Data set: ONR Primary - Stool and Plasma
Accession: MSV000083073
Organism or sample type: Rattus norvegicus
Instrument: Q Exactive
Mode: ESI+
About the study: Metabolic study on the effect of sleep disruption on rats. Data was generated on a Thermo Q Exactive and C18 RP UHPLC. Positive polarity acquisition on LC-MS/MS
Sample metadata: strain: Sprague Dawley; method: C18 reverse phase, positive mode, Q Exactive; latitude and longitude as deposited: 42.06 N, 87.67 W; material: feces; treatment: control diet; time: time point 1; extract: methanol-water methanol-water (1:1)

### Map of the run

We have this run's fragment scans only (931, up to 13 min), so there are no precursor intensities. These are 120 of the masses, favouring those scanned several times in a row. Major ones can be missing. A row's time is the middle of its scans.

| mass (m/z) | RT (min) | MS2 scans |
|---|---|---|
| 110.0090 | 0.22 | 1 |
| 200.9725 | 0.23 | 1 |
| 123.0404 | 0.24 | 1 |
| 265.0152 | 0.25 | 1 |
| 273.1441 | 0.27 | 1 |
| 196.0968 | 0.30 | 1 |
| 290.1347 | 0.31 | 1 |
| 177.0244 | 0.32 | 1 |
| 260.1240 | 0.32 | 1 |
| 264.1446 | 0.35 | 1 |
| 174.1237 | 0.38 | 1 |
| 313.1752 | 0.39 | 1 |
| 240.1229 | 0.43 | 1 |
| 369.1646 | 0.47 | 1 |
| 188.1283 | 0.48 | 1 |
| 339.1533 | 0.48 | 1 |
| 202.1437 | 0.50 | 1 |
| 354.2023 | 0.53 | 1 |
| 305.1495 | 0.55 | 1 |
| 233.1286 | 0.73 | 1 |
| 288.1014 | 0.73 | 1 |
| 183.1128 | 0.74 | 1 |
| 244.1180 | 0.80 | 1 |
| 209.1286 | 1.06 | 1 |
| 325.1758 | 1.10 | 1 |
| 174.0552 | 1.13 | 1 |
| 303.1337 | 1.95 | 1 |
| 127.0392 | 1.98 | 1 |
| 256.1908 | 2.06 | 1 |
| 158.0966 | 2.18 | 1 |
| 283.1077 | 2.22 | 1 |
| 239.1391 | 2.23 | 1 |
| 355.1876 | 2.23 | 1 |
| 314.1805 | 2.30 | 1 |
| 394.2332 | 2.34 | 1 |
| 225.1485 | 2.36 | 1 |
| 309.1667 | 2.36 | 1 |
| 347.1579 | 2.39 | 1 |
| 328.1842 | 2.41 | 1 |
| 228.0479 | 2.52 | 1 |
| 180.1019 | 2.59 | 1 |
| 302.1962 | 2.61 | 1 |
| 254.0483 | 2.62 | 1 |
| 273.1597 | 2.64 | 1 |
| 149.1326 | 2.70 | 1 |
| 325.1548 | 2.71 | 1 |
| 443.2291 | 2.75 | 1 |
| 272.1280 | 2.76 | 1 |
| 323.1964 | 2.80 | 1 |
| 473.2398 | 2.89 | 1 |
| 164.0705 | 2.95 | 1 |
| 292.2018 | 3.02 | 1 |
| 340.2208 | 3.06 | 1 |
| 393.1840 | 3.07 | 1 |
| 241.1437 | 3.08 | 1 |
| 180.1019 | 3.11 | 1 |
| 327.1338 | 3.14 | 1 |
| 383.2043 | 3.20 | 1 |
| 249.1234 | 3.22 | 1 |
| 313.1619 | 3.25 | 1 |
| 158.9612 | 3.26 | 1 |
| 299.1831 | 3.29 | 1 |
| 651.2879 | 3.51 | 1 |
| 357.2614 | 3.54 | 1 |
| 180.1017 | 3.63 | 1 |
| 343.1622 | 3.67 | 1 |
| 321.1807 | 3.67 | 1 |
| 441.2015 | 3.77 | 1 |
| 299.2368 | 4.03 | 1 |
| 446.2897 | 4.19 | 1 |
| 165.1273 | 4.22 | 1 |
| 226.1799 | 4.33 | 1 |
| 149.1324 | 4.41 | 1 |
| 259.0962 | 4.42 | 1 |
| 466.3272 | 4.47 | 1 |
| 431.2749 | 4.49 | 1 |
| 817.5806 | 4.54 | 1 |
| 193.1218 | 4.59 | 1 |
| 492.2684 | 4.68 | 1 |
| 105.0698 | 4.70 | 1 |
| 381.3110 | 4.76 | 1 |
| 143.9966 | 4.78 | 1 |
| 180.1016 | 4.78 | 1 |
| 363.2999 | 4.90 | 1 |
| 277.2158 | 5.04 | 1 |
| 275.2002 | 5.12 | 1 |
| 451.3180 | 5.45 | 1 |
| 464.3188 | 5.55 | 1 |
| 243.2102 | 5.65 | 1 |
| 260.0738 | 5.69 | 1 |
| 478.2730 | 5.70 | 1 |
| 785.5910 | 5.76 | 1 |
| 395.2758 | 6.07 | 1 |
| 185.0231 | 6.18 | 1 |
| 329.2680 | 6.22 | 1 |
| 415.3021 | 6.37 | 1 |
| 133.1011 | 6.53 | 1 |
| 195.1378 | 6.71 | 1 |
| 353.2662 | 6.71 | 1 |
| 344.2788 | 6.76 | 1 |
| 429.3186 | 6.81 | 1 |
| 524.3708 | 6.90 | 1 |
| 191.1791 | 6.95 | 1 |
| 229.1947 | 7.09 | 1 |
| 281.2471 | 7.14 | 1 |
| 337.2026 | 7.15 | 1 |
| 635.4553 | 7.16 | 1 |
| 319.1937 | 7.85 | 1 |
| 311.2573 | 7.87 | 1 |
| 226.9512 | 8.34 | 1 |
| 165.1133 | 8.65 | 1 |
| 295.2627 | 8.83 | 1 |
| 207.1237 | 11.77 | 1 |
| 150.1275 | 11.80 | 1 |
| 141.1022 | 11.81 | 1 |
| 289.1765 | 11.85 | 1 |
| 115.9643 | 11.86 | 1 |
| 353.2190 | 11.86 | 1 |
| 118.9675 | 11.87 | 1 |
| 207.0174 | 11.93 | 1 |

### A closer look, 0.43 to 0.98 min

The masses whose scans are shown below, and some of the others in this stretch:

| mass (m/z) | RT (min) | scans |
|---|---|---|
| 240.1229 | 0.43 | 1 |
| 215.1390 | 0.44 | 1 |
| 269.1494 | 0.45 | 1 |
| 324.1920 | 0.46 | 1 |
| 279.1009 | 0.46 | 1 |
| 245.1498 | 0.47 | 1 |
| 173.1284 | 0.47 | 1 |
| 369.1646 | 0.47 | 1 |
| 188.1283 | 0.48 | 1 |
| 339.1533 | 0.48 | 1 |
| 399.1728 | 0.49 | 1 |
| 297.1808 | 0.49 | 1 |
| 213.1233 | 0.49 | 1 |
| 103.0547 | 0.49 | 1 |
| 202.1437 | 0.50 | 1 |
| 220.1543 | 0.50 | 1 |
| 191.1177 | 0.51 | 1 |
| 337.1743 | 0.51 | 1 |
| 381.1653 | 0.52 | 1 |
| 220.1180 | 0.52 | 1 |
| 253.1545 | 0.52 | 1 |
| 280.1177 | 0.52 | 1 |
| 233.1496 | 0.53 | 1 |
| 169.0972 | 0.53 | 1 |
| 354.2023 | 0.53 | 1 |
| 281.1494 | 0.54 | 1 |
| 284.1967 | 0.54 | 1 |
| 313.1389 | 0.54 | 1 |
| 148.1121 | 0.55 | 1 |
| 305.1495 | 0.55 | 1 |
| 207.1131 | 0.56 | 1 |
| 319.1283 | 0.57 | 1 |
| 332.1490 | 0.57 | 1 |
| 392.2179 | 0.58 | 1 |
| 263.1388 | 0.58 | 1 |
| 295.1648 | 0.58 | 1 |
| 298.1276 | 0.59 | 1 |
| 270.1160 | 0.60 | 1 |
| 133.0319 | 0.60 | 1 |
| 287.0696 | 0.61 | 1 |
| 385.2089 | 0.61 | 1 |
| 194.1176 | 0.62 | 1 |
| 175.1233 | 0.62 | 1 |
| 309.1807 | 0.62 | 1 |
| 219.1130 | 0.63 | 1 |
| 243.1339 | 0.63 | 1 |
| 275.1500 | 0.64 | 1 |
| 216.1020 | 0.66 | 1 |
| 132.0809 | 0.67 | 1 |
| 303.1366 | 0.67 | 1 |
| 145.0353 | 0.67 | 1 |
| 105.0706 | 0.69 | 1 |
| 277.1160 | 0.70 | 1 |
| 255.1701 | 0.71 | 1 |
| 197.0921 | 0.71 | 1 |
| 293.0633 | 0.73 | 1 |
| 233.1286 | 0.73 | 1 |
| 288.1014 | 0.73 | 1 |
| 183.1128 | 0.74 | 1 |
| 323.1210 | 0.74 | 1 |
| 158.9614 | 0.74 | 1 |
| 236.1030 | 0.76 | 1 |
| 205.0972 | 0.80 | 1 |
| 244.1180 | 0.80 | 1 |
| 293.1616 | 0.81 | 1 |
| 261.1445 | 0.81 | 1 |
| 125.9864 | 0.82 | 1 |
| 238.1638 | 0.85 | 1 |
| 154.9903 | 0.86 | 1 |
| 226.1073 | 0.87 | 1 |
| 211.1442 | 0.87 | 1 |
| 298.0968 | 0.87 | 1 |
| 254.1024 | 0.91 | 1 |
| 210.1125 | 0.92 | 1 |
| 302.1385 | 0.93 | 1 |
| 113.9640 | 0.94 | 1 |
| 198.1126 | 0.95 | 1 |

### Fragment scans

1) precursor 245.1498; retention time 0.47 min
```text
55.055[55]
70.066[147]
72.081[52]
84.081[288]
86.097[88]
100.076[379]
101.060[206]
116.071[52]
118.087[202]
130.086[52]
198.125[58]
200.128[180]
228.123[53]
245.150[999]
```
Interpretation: The ion is C11H21N2O4+. Estimated probability 1.00.
Peaks: m/z 55.055 C4H7+ (C7H14N2O4 lost); m/z 70.066 C4H8N+ (C7H13NO4 lost); m/z 72.081 C4H10N+ (C7H11NO4 lost); m/z 84.081 C5H10N+ (C6H11NO4 lost); m/z 86.097 C5H12N+ (C6H9NO4 lost); m/z 100.076 C5H10NO+ (C6H11NO3 lost); m/z 101.060 C5H9O2+ (C6H12N2O2 lost); m/z 116.071 C5H10NO2+ (C6H11NO2 lost); m/z 118.087 C5H12NO2+ (C6H9NO2 lost); m/z 130.086 C6H12NO2+ (C5H9NO2 lost); m/z 200.128 C10H18NO3+ (CH3NO lost); m/z 228.123 C11H18NO4+ (NH3 lost); m/z 245.150 C11H21N2O4+ (precursor)

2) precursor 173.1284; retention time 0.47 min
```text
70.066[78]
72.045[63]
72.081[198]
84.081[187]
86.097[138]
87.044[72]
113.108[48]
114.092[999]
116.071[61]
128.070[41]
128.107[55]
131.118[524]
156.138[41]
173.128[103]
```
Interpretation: Likely formula C8H16N2O2 ([M+H]+, ion C8H17N2O2+). Estimated probability 0.95.
Peaks: m/z 70.066 C4H8N+ (C4H9NO2 lost); m/z 72.045 C3H6NO+ (C5H11NO lost); m/z 72.081 C4H10N+ (C4H7NO2 lost); m/z 84.081 C5H10N+ (C3H7NO2 lost); m/z 86.097 C5H12N+ (C3H5NO2 lost); m/z 87.044 C4H7O2+ (C4H10N2 lost); m/z 113.108 C6H13N2+ (C2H4O2 lost); m/z 114.092 C6H12NO+ (C2H5NO lost); m/z 116.071 C5H10NO2+ (C3H7N lost); m/z 128.070 C6H10NO2+ (C2H7N lost); m/z 128.107 C7H14NO+ (CH3NO lost); m/z 131.118 C6H15N2O+ (C2H2O lost); m/z 173.128 C8H17N2O2+ (precursor)

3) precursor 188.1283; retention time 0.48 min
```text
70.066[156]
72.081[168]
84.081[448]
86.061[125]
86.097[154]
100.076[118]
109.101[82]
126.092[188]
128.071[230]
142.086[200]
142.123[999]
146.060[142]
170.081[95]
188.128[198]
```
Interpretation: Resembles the [M+H]+ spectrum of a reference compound (CCC=CC(=O)NC(C(=O)O)C(C)C, m/z 200.1281); the precursor differs by -C. So [M+H]+ of C9H17NO3. The formula is firmer than the structure.
Peaks: m/z 70.066 C4H8N+ (C5H10O3 lost); m/z 72.081 C4H10N+ (C5H8O3 lost); m/z 84.081 C5H10N+ (C4H8O3 lost); m/z 86.061 C4H8NO+ (C5H10O2 lost); m/z 86.097 C5H12N+ (C4H6O3 lost); m/z 100.076 C5H10NO+ (C4H8O2 lost); m/z 126.092 C7H12NO+ (C2H6O2 lost); m/z 128.071 C6H10NO2+ (C3H8O lost); m/z 142.086 C7H12NO2+ (C2H6O lost); m/z 142.123 C8H16NO+ (CH2O2 lost); m/z 188.128 C9H18NO3+ (precursor)

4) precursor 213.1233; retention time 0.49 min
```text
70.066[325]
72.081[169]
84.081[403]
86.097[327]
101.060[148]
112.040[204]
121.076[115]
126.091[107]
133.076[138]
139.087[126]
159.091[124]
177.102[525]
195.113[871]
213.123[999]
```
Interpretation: The ion is C10H17N2O3+. Estimated probability 0.97.
Peaks: m/z 70.066 C4H8N+ (C6H9NO3 lost); m/z 72.081 C4H10N+ (C6H7NO3 lost); m/z 84.081 C5H10N+ (C5H7NO3 lost); m/z 86.097 C5H12N+ (C5H5NO3 lost); m/z 101.060 C5H9O2+ (C5H8N2O lost); m/z 112.040 C5H6NO2+ (C5H11NO lost); m/z 121.076 C7H9N2+ (C3H8O3 lost); m/z 126.091 C7H12NO+ (C3H5NO2 lost); m/z 133.076 C8H9N2+; m/z 139.087 C7H11N2O+ (C3H6O2 lost); m/z 177.102 C10H13N2O+ (2 H2O lost); m/z 195.113 C10H15N2O2+ (H2O lost); m/z 213.123 C10H17N2O3+ (precursor)

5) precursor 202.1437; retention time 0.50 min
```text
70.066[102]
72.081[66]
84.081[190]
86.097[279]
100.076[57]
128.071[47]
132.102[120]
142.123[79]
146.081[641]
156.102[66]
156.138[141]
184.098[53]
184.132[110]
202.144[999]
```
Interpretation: The ion is C10H20NO3+. Estimated probability 1.00.
Peaks: m/z 70.066 C4H8N+ (C6H12O3 lost); m/z 72.081 C4H10N+ (C6H10O3 lost); m/z 84.081 C5H10N+ (C5H10O3 lost); m/z 86.097 C5H12N+ (C5H8O3 lost); m/z 100.076 C5H10NO+ (C5H10O2 lost); m/z 128.071 C6H10NO2+ (C4H10O lost); m/z 132.102 C6H14NO2+ (C4H6O lost); m/z 142.123 C8H16NO+ (C2H4O2 lost); m/z 146.081 C6H12NO3+ (C4H8 lost); m/z 156.102 C8H14NO2+ (C2H6O lost); m/z 156.138 C9H18NO+ (CH2O2 lost); m/z 202.144 C10H20NO3+ (precursor)

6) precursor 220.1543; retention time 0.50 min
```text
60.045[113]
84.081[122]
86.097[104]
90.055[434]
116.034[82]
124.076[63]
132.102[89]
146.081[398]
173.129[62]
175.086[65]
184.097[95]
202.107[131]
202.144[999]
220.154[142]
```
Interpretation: Likely formula C10H21NO4 ([M+H]+, ion C10H22NO4+). Estimated probability 0.95.
Peaks: m/z 60.045 C2H6NO+ (C8H16O3 lost); m/z 84.081 C5H10N+ (C5H12O4 lost); m/z 86.097 C5H12N+ (C5H10O4 lost); m/z 90.055 C3H8NO2+ (C7H14O2 lost); m/z 116.034 C4H6NO3+; m/z 124.076 C7H10NO+; m/z 132.102 C6H14NO2+ (C4H8O2 lost); m/z 146.081 C6H12NO3+ (C4H10O lost); m/z 202.144 C10H20NO3+ (H2O lost); m/z 220.154 C10H22NO4+ (precursor)

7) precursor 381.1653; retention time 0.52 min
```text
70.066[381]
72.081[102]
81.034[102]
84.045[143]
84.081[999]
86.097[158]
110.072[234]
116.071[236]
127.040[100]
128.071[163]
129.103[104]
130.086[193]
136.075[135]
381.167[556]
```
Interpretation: Low-mass fragments fit 130.086 C6H12NO2+, 129.103 C6H13N2O+, 128.071 C6H10NO2+, 127.040 C6H7O3+, 116.071 C5H10NO2+, 110.072 C5H8N3+, 86.097 C5H12N+, 84.081 C5H10N+, 84.045 C4H6NO+, 81.034 C5H5O+, 72.081 C4H10N+, 70.066 C4H8N+. Possible markers: 110.072 (histidine immonium), 86.097 (leucine or isoleucine immonium), 84.081 (lysine or pipecolate immonium). Formula candidates: C18H25N2O7+ 0.38.

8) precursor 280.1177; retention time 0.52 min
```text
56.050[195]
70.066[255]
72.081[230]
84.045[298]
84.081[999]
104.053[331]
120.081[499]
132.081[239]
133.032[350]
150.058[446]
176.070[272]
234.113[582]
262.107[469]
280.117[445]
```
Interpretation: The ion is C14H18NO5+. Estimated probability 0.99.
Peaks: m/z 56.050 C3H6N+; m/z 70.066 C4H8N+; m/z 72.081 C4H10N+; m/z 84.045 C4H6NO+ (C10H12O4 lost); m/z 84.081 C5H10N+ (C9H8O5 lost); m/z 120.081 C8H10N+ (C6H8O5 lost); m/z 132.081 C9H10N+ (C5H8O5 lost); m/z 176.070 C10H10NO2+ (C4H8O3 lost); m/z 234.113 C13H16NO3+ (CH2O2 lost); m/z 262.107 C14H16NO4+ (H2O lost); m/z 280.117 C14H18NO5+ (precursor)

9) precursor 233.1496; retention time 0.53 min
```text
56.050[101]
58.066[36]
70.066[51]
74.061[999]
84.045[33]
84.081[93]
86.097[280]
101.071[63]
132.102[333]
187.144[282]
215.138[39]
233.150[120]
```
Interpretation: The ion is C10H21N2O4+. Estimated probability 1.00. Class: Carboxylic acids and derivatives.
Peaks: m/z 56.050 C3H6N+ (C7H15NO4 lost); m/z 70.066 C4H8N+ (C6H13NO4 lost); m/z 74.061 C3H8NO+ (C7H13NO3 lost); m/z 84.081 C5H10N+ (C5H11NO4 lost); m/z 86.097 C5H12N+ (C5H9NO4 lost); m/z 101.071 C4H9N2O+ (C6H12O3 lost); m/z 132.102 C6H14NO2+ (C4H7NO2 lost); m/z 187.144 C9H19N2O2+ (CH2O2 lost); m/z 233.150 C10H21N2O4+ (precursor)

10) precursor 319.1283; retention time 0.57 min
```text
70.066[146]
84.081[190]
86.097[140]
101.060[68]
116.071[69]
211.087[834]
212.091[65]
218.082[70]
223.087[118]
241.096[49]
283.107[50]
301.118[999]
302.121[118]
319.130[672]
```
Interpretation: Likely formula C16H18N2O5 ([M+H]+, ion C16H19N2O5+). Estimated probability 0.80.
Structure candidates for C16H18N2O5 [M+H]+, most likely first: 1-(9H-pyrido[3,4-b]indol-1-yl)pentane-1,2,3,4,5-pentol, OCC(O)C(O)C(O)C(O)c1nccc2c1[nH]c1ccccc12 (in silico) (0.11); OCc1cc2c([nH]c3ccccc32)c(C(O)C(O)C(O)CO)n1 (0.06); 1-(1H-perimidin-2-yl)pentane-1,2,3,4,5-pentol, OCC(O)C(O)C(O)C(O)C1=Nc2cccc3cccc(c23)N1 (0.04); none of these (0.79)
Peaks: m/z 70.066 C4H8N+; m/z 84.081 C5H10N+; m/z 86.097 C5H12N+; m/z 101.060 C5H9O2+; m/z 116.071 C5H10NO2+; m/z 211.087 C13H11N2O+ (C3H8O4 lost); m/z 218.082 C12H12NO3+ (C4H7NO2 lost); m/z 223.087 C14H11N2O+; m/z 301.118 C16H17N2O4+ (H2O lost); m/z 319.130 C16H19N2O5+ (precursor)

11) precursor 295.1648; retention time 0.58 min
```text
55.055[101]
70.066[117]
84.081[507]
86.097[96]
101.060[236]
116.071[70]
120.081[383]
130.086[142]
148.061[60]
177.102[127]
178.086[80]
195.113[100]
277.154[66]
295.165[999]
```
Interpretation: Likely formula C15H22N2O4 ([M+H]+, ion C15H23N2O4+). Estimated probability 0.70.
Structure candidates for C15H22N2O4 [M+H]+, most likely first: NCCCCC(NC(Cc1ccccc1)C(=O)O)C(=O)O (0.12); none of these (0.88)
Peaks: m/z 55.055 C4H7+; m/z 70.066 C4H8N+; m/z 84.081 C5H10N+; m/z 86.097 C5H12N+; m/z 101.060 C5H9O2+ (C10H14N2O2 lost); m/z 116.071 C5H10NO2+ (C10H13NO2 lost); m/z 120.081 C8H10N+ (C7H13NO4 lost); m/z 130.086 C6H12NO2+ (C9H11NO2 lost); m/z 148.061 C5H10NO4+ (C10H13N lost); m/z 177.102 C10H13N2O+ (C5H10O3 lost); m/z 178.086 C10H12NO2+ (C5H11NO2 lost); m/z 195.113 C10H15N2O2+ (C5H8O2 lost); m/z 277.154 C15H21N2O3+ (H2O lost); m/z 295.165 C15H23N2O4+ (precursor)

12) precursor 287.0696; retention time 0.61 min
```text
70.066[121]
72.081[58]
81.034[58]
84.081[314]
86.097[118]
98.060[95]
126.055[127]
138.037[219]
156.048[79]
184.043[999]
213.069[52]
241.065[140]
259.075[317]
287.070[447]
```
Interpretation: The ion is C11H15N2O5S+. Estimated probability 0.99.
Peaks: m/z 70.066 C4H8N+; m/z 72.081 C4H10N+; m/z 81.034 C5H5O+; m/z 84.081 C5H10N+; m/z 86.097 C5H12N+; m/z 98.060 C5H8NO+ (C6H7NO4S lost); m/z 126.055 C6H8NO2+ (C5H7NO3S lost); m/z 138.037 C7H8NS+ (C4H7NO5 lost); m/z 156.048 C7H10NOS+ (C4H5NO4 lost); m/z 184.043 C8H10NO2S+ (C3H5NO3 lost); m/z 213.069 C9H13N2O2S+ (C2H2O3 lost); m/z 241.065 C10H13N2O3S+ (CH2O2 lost); m/z 259.075 C10H15N2O4S+ (CO lost); m/z 287.070 C11H15N2O5S+ (precursor)

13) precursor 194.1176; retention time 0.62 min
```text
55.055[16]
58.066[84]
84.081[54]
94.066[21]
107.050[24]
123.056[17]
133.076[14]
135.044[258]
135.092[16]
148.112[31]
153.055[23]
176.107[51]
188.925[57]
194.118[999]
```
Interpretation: Likely formula C11H15NO2 ([M+H]+, ion C11H16NO2+). Estimated probability 0.90.
Peaks: m/z 55.055 C4H7+ (C7H9NO2 lost); m/z 58.066 C3H8N+ (C8H8O2 lost); m/z 84.081 C5H10N+ (C6H6O2 lost); m/z 94.066 C6H8N+ (C5H8O2 lost); m/z 107.050 C7H7O+ (C4H9NO lost); m/z 135.044 C8H7O2+ (C3H9N lost); m/z 148.112 C10H14N+ (CH2O2 lost); m/z 176.107 C11H14NO+ (H2O lost); m/z 194.118 C11H16NO2+ (precursor)

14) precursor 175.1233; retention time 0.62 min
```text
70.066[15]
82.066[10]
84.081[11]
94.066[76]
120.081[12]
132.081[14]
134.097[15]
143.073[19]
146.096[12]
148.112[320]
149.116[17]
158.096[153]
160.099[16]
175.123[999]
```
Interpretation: The ion is C11H15N2+. Estimated probability 0.97.
Peaks: m/z 70.066 C4H8N+ (C7H7N lost); m/z 94.066 C6H8N+ (C5H7N lost); m/z 132.081 C9H10N+ (C2H5N lost); m/z 134.097 C9H12N+ (C2H3N lost); m/z 148.112 C10H14N+ (HCN lost); m/z 158.096 C11H12N+ (NH3 lost); m/z 175.123 C11H15N2+ (precursor)

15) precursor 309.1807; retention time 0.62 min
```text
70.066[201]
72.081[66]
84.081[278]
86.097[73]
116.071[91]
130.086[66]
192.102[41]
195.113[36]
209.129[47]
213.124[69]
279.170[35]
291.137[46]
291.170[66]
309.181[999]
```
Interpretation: The ion is C16H25N2O4+. Estimated probability 0.98.
Peaks: m/z 70.066 C4H8N+; m/z 72.081 C4H10N+; m/z 84.081 C5H10N+; m/z 86.097 C5H12N+; m/z 116.071 C5H10NO2+ (C11H15NO2 lost); m/z 130.086 C6H12NO2+ (C10H13NO2 lost); m/z 192.102 C11H14NO2+ (C5H11NO2 lost); m/z 195.113 C10H15N2O2+ (C6H10O2 lost); m/z 209.129 C11H17N2O2+ (C5H8O2 lost); m/z 213.124 C10H17N2O3+ (C6H8O lost); m/z 279.170 C15H23N2O3+ (CH2O lost); m/z 291.170 C16H23N2O3+ (H2O lost); m/z 309.181 C16H25N2O4+ (precursor)

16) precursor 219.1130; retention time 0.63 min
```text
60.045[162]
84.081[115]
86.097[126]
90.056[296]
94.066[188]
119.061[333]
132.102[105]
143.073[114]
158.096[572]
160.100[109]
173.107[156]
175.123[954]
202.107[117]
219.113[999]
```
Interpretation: Likely formula C12H14N2O2 ([M+H]+, ion C12H15N2O2+). Estimated probability 0.77.
Peaks: m/z 60.045 C2H6NO+ (C10H9NO lost); m/z 84.081 C5H10N+ (C7H5NO2 lost); m/z 90.056 C3H8NO2+ (C9H7N lost); m/z 94.066 C6H8N+ (C6H7NO2 lost); m/z 119.061 C7H7N2+ (C5H8O2 lost); m/z 143.073 C10H9N+•; m/z 158.096 C11H12N+ (CH3NO2 lost); m/z 173.107 C11H13N2+ (CH2O2 lost); m/z 175.123 C11H15N2+ (CO2 lost); m/z 219.113 C12H15N2O2+ (precursor)

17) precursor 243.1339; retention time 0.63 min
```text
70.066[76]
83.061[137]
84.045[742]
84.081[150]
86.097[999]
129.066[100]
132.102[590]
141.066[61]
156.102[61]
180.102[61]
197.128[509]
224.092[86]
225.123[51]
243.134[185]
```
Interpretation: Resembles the [M+H]+ spectrum of Pyroglutamylvaline (CC(C)C(NC(=O)C1CCC(=O)N1)C(=O)O, m/z 229.1183); the precursor differs by +CH2. That gives C11H18N2O4 ([M+H]+). Most simply one more CH2 (methylated form or homolog), position undetermined. The link is tentative.
Peaks: m/z 70.066 C4H8N+ (C7H11NO4 lost); m/z 84.045 C4H6NO+ (C7H13NO3 lost); m/z 84.081 C5H10N+ (C6H9NO4 lost); m/z 86.097 C5H12N+ (C6H7NO4 lost); m/z 129.066 C5H9N2O2+ (C6H10O2 lost); m/z 132.102 C6H14NO2+ (C5H5NO2 lost); m/z 197.128 C10H17N2O2+ (CH2O2 lost); m/z 225.123 C11H17N2O3+ (H2O lost); m/z 243.134 C11H19N2O4+ (precursor)

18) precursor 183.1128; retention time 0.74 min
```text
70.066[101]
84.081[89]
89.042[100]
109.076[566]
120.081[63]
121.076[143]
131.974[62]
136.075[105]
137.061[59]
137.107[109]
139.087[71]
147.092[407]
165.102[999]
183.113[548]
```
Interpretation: The ion is C9H15N2O2+. Estimated probability 0.98.
Peaks: m/z 70.066 C4H8N+ (C5H7NO2 lost); m/z 84.081 C5H10N+ (C4H5NO2 lost); m/z 109.076 C6H9N2+ (C3H6O2 lost); m/z 120.081 C8H10N+ (CH5NO2 lost); m/z 121.076 C7H9N2+ (C2H6O2 lost); m/z 136.075 C8H10NO+ (CH5NO lost); m/z 137.061 C8H9O2+ (CH6N2 lost); m/z 137.107 C8H13N2+ (CH2O2 lost); m/z 139.087 C7H11N2O+ (C2H4O lost); m/z 147.092 C9H11N2+ (2 H2O lost); m/z 165.102 C9H13N2O+ (H2O lost); m/z 183.113 C9H15N2O2+ (precursor)

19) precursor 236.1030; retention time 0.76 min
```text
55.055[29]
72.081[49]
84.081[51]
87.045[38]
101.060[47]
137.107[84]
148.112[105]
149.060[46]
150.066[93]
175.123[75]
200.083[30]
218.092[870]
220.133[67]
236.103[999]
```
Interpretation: Likely formula C11H13N3O3 ([M+H]+, ion C11H14N3O3+). Estimated probability 0.84.
Structure candidates for C11H13N3O3 [M+H]+, most likely first: 4-[(2-oxo-1,3-dihydrobenzimidazol-5-yl)amino]butanoic acid, O=C(O)CCCNc1ccc2[nH]c(=O)[nH]c2c1 (0.37); none of these (0.63)
Peaks: m/z 72.081 C4H10N+ (C7H4N2O3 lost); m/z 84.081 C5H10N+ (C6H4N2O3 lost); m/z 87.045 C4H7O2+ (C7H7N3O lost); m/z 101.060 C5H9O2+ (C6H5N3O lost); m/z 137.107 C8H13N2+ (C3HNO3 lost); m/z 148.112 C10H14N+ (CN2O3 lost); m/z 149.060 C9H9O2+ (C2H5N3O lost); m/z 150.066 C7H8N3O+ (C4H6O2 lost); m/z 218.092 C11H12N3O2+ (H2O lost); m/z 236.103 C11H14N3O3+ (precursor)

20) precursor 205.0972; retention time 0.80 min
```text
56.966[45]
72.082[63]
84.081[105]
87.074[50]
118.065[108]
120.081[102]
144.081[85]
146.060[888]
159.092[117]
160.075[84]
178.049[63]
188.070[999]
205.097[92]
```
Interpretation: Tryptophan, C11H12N2O2, [M+H]+, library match (level 2). SMILES NC(Cc1c[nH]c2ccccc12)C(=O)O The spectrum does not separate it from O=C(O)CNCc1c[nH]c2ccccc12. (Organoheterocyclic compounds / Indoles and derivatives).
Peaks: m/z 118.065 C8H8N+ (C3H5NO2 lost); m/z 144.081 C10H10N+ (CH3NO2 lost); m/z 146.060 C9H8NO+ (C2H5NO lost); m/z 159.092 C10H11N2+ (CH2O2 lost); m/z 160.075 C10H10NO+ (CH3NO lost); m/z 188.070 C11H10NO2+ (NH3 lost); m/z 205.097 C11H13N2O2+ (precursor)

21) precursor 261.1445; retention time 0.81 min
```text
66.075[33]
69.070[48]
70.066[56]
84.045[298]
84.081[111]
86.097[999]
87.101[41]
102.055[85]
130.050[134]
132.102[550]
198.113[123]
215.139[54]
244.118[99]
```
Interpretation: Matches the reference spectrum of gamma-Glutamylleucine. Formula C11H20N2O5, ion [M+H]+, structure C(CC(C)C)(NC(=O)CCC(N)C(=O)O)C(=O)O. Regioisomers cannot be ruled out by MS2.
Peaks: m/z 84.045 C4H6NO+ (C7H15NO4 lost); m/z 86.097 C5H12N+ (C6H9NO5 lost); m/z 102.055 C4H8NO2+ (C7H13NO3 lost); m/z 130.050 C5H8NO3+ (C6H13NO2 lost); m/z 132.102 C6H14NO2+ (C5H7NO3 lost); m/z 198.113 C10H16NO3+ (CH5NO2 lost); m/z 244.118 C11H18NO5+ (NH3 lost)

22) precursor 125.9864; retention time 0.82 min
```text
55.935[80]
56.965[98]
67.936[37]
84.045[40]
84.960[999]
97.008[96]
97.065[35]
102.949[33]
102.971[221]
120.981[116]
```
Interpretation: Reads as calcium adduct ion (CaC3H4NO2+). Estimated probability 0.65.

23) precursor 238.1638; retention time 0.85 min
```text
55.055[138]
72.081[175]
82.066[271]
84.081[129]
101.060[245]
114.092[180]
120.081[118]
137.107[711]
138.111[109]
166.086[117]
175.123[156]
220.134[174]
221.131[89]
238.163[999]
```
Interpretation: Low-mass fragments fit 120.081 C8H10N+, 84.081 C5H10N+, 82.066 C5H8N+, 72.081 C4H10N+, 55.055 C4H7+. Possible markers: 120.081 (phenylalanine immonium), 84.081 (lysine or pipecolate immonium).

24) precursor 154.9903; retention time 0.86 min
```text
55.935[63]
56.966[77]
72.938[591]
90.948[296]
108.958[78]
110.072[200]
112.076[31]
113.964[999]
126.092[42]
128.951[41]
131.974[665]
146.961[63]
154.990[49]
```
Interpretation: Reads as inorganic or metal-containing ion. Estimated probability 0.80.

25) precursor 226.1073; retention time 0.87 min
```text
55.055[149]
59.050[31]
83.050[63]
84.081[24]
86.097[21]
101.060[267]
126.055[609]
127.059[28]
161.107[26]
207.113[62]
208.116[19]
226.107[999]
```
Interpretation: Likely formula C11H15NO4 ([M+H]+, ion C11H16NO4+). Estimated probability 0.92.
Structure candidates for C11H15NO4 [M+H]+, most likely first: 5-(3-hydroxy-2-methyl-4-oxo-1-pyridinyl)pentanoic acid, Cc1c(O)c(=O)ccn1CCCCC(=O)O (0.17); Cc1cc(O)cc(=O)n1CCCCC(=O)O (in silico) (0.06); none of these (0.77)
Peaks: m/z 55.055 C4H7+ (C7H9NO4 lost); m/z 59.050 C3H7O+ (C8H9NO3 lost); m/z 83.050 C5H7O+ (C6H9NO3 lost); m/z 84.081 C5H10N+ (C6H6O4 lost); m/z 101.060 C5H9O2+ (C6H7NO2 lost); m/z 126.055 C6H8NO2+ (C5H8O2 lost); m/z 226.107 C11H16NO4+ (precursor)

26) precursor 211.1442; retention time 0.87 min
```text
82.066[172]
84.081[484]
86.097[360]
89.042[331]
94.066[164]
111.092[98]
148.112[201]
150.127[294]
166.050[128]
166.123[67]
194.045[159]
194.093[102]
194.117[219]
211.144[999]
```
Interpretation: The ion is C11H19N2O2+. Estimated probability 0.98.
Peaks: m/z 82.066 C5H8N+ (C6H11NO2 lost); m/z 84.081 C5H10N+ (C6H9NO2 lost); m/z 86.097 C5H12N+ (C6H7NO2 lost); m/z 94.066 C6H8N+ (C5H11NO2 lost); m/z 111.092 C6H11N2+ (C5H8O2 lost); m/z 148.112 C10H14N+ (CH5NO2 lost); m/z 150.127 C10H16N+ (CH3NO2 lost); m/z 166.123 C10H16NO+ (CH3NO lost); m/z 194.117 C11H16NO2+ (NH3 lost); m/z 211.144 C11H19N2O2+ (precursor)

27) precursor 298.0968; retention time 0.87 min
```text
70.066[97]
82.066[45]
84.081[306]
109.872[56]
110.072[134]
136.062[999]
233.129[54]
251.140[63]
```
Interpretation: [M+H]+ of C11H15N5O3S, probably 5'-methylthioadenosine, CSCC1OC(n2cnc3c(N)ncnc32)C(O)C1O. Estimated probability 0.84. Class: 5'-deoxyribonucleosides.
Structure candidates for C11H15N5O3S [M+H]+, most likely first: 5'-methylthioadenosine, CSCC1OC(n2cnc3c(N)ncnc32)C(O)C1O (0.84); none of these (0.16)
Peaks: m/z 70.066 C4H8N+; m/z 82.066 C5H8N+; m/z 84.081 C5H10N+; m/z 110.072 C5H8N3+ (C6H8N2O3S lost); m/z 136.062 C5H6N5+ protonated adenine

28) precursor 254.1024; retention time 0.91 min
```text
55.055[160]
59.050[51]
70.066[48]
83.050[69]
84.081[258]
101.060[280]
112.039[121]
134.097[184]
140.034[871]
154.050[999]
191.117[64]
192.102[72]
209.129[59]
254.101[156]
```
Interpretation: The ion is C12H16NO5+. Estimated probability 0.99.
Peaks: m/z 55.055 C4H7+ (C8H9NO5 lost); m/z 59.050 C3H7O+ (C9H9NO4 lost); m/z 70.066 C4H8N+ (C8H8O5 lost); m/z 83.050 C5H7O+ (C7H9NO4 lost); m/z 84.081 C5H10N+ (C7H6O5 lost); m/z 101.060 C5H9O2+ (C7H7NO3 lost); m/z 112.039 C5H6NO2+ (C7H10O3 lost); m/z 134.097 C9H12N+ (C3H4O5 lost); m/z 140.034 C6H6NO3+ (C6H10O2 lost); m/z 154.050 C7H8NO3+ (C5H8O2 lost); m/z 192.102 C11H14NO2+ (CH2O3 lost); m/z 254.101 C12H16NO5+ (precursor)

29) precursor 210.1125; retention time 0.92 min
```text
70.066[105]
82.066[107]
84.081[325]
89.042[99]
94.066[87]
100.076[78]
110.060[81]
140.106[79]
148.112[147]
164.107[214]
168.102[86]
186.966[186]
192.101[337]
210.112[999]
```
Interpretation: The ion is C11H16NO3+. Estimated probability 0.94.
Peaks: m/z 70.066 C4H8N+ (C7H8O3 lost); m/z 82.066 C5H8N+ (C6H8O3 lost); m/z 84.081 C5H10N+ (C6H6O3 lost); m/z 94.066 C6H8N+ (C5H8O3 lost); m/z 100.076 C5H10NO+ (C6H6O2 lost); m/z 110.060 C6H8NO+ (C5H8O2 lost); m/z 140.106 C8H14NO+ (C3H2O2 lost); m/z 148.112 C10H14N+ (CH2O3 lost); m/z 164.107 C10H14NO+ (CH2O2 lost); m/z 168.102 C9H14NO2+ (C2H2O lost); m/z 192.101 C11H14NO2+ (H2O lost); m/z 210.112 C11H16NO3+ (precursor)

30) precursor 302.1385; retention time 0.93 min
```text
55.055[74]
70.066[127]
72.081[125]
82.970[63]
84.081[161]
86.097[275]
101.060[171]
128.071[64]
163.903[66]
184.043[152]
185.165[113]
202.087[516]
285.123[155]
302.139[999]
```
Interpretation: Ion formula probably C17H20NO4+. This spectrum alone may not be enough to confirm it. Estimated probability 0.82.
Structure candidates for C17H19NO4 [M+H]+, most likely first: CC(=O)C(=Cc1ccc2c(c1)OCO2)C(=O)N1CCCCC1 (in silico) (0.11); none of these (0.89)
Peaks: m/z 55.055 C4H7+; m/z 70.066 C4H8N+; m/z 72.081 C4H10N+; m/z 84.081 C5H10N+; m/z 86.097 C5H12N+; m/z 101.060 C5H9O2+; m/z 128.071 C6H10NO2+ (C11H10O2 lost); m/z 202.087 C12H12NO2+ (C5H8O2 lost); m/z 302.139 C17H20NO4+ (precursor)

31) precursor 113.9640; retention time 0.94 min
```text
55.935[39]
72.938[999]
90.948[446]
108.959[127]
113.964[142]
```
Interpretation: Reads as iron adduct ion (FeC2H4NO+). Estimated probability 0.97.

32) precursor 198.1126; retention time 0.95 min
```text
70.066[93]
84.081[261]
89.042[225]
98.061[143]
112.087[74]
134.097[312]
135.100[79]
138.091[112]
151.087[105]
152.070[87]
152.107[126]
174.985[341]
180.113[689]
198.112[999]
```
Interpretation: Ion formula probably C10H16NO3+.

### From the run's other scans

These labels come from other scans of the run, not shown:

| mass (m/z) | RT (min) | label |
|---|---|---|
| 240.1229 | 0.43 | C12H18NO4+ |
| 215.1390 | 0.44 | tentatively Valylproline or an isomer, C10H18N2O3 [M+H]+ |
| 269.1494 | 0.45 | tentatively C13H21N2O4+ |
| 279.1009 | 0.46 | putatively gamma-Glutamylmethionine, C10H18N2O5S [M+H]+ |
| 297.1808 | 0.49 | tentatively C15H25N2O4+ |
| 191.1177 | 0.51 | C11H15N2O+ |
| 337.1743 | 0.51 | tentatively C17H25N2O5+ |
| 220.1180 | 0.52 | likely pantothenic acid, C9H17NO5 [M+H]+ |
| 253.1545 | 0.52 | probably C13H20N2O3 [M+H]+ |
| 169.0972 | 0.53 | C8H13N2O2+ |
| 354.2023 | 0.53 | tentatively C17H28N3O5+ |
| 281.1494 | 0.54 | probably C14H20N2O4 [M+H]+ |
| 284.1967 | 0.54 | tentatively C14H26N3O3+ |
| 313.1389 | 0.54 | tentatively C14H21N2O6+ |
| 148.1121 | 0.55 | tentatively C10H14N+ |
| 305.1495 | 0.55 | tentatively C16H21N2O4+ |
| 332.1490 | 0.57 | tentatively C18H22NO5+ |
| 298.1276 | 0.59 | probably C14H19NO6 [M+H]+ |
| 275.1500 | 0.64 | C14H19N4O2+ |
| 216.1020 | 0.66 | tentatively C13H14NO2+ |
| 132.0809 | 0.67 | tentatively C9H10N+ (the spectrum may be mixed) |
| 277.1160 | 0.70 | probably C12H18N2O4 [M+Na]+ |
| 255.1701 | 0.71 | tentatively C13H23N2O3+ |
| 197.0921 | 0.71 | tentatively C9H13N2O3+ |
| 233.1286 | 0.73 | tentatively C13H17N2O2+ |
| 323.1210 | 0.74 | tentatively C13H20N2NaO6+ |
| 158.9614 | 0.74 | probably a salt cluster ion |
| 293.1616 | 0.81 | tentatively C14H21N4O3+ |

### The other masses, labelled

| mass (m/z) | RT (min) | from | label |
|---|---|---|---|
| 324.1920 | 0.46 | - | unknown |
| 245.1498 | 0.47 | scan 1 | C11H21N2O4+ |
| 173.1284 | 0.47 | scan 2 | probably C8H16N2O2 [M+H]+ |
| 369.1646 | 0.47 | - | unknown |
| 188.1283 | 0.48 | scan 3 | probably C9H17NO3 [M+H]+ |
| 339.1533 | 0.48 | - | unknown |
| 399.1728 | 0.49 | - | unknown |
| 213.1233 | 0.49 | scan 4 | C10H17N2O3+ |
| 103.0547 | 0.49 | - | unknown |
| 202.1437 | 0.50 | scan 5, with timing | probably [M+H-H2O]+ of the molecule that gives 220.1543 (C10H21NO4) |
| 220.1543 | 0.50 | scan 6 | probably C10H21NO4 [M+H]+ |
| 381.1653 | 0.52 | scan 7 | unknown |
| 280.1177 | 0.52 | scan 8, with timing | probably [M+H-H2O]+ of the molecule that gives 298.1276 (C14H19NO6) |
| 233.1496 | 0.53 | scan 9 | C10H21N2O4+ |
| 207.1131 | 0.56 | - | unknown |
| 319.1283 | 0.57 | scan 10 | probably C16H18N2O5 [M+H]+ |
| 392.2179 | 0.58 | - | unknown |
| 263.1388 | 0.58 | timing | probably [M+H-H2O]+ of the molecule that gives 281.1494 (C14H20N2O4) |
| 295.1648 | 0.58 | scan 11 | probably C15H22N2O4 [M+H]+ |
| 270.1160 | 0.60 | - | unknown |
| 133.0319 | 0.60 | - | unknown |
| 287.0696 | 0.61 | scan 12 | C11H15N2O5S+ |
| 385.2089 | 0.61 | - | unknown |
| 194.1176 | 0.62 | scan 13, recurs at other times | probably C11H15NO2 [M+H]+ (perhaps background, or a peak's tail) |
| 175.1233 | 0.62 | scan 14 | C11H15N2+ |
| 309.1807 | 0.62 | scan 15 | C16H25N2O4+ |
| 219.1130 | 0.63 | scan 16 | probably C12H14N2O2 [M+H]+ |
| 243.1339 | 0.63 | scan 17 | probably C11H18N2O4 [M+H]+ |
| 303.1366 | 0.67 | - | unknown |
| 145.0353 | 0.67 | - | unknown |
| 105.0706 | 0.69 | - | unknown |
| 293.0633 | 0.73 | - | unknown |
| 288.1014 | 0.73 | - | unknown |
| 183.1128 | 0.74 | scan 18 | C9H15N2O2+ |
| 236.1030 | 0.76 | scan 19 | probably C11H13N3O3 [M+H]+ |
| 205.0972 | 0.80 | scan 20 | putatively Tryptophan or an isomer, C11H12N2O2 [M+H]+ |
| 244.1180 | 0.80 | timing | probably [M+H-NH3]+ of the molecule that gives 261.1445 (putatively gamma-Glutamylleucine or an isomer) |
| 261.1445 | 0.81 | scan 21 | putatively gamma-Glutamylleucine or an isomer, C11H20N2O5 [M+H]+ |
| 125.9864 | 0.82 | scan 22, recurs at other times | probably a calcium adduct ion (perhaps background, or a peak's tail) |
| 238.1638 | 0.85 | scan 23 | unknown |
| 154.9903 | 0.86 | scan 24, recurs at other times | probably an inorganic or metal-containing ion (perhaps background, or a peak's tail) |
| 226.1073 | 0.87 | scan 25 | probably C11H15NO4 [M+H]+ |
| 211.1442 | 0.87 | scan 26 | C11H19N2O2+ |
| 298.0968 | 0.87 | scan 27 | likely 5'-methylthioadenosine, C11H15N5O3S [M+H]+ |
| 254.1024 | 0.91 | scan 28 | C12H16NO5+ |
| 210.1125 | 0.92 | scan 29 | C11H16NO3+ |
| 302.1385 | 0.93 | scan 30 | tentatively C17H20NO4+ |
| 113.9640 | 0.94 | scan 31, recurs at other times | probably an iron adduct ion (perhaps background, or a peak's tail) |
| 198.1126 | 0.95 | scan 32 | tentatively C10H16NO3+ |

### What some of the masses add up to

- At 0.50 min, 2 masses probably come from one molecule, C10H21NO4: 220.1543 [M+H]+ and 202.1437 [M+H-H2O]+.
- At 0.54 min, 2 masses probably come from one molecule, C14H20N2O4: 281.1494 [M+H]+ and 263.1388 [M+H-H2O]+.
- At 0.59 min, 2 masses probably come from one molecule, C14H19NO6: 298.1276 [M+H]+ and 280.1177 [M+H-H2O]+.
- At 0.81 min, 2 masses probably come from one molecule, putatively gamma-Glutamylleucine or an isomer (C11H20N2O5): 261.1445 [M+H]+ and 244.1180 [M+H-NH3]+.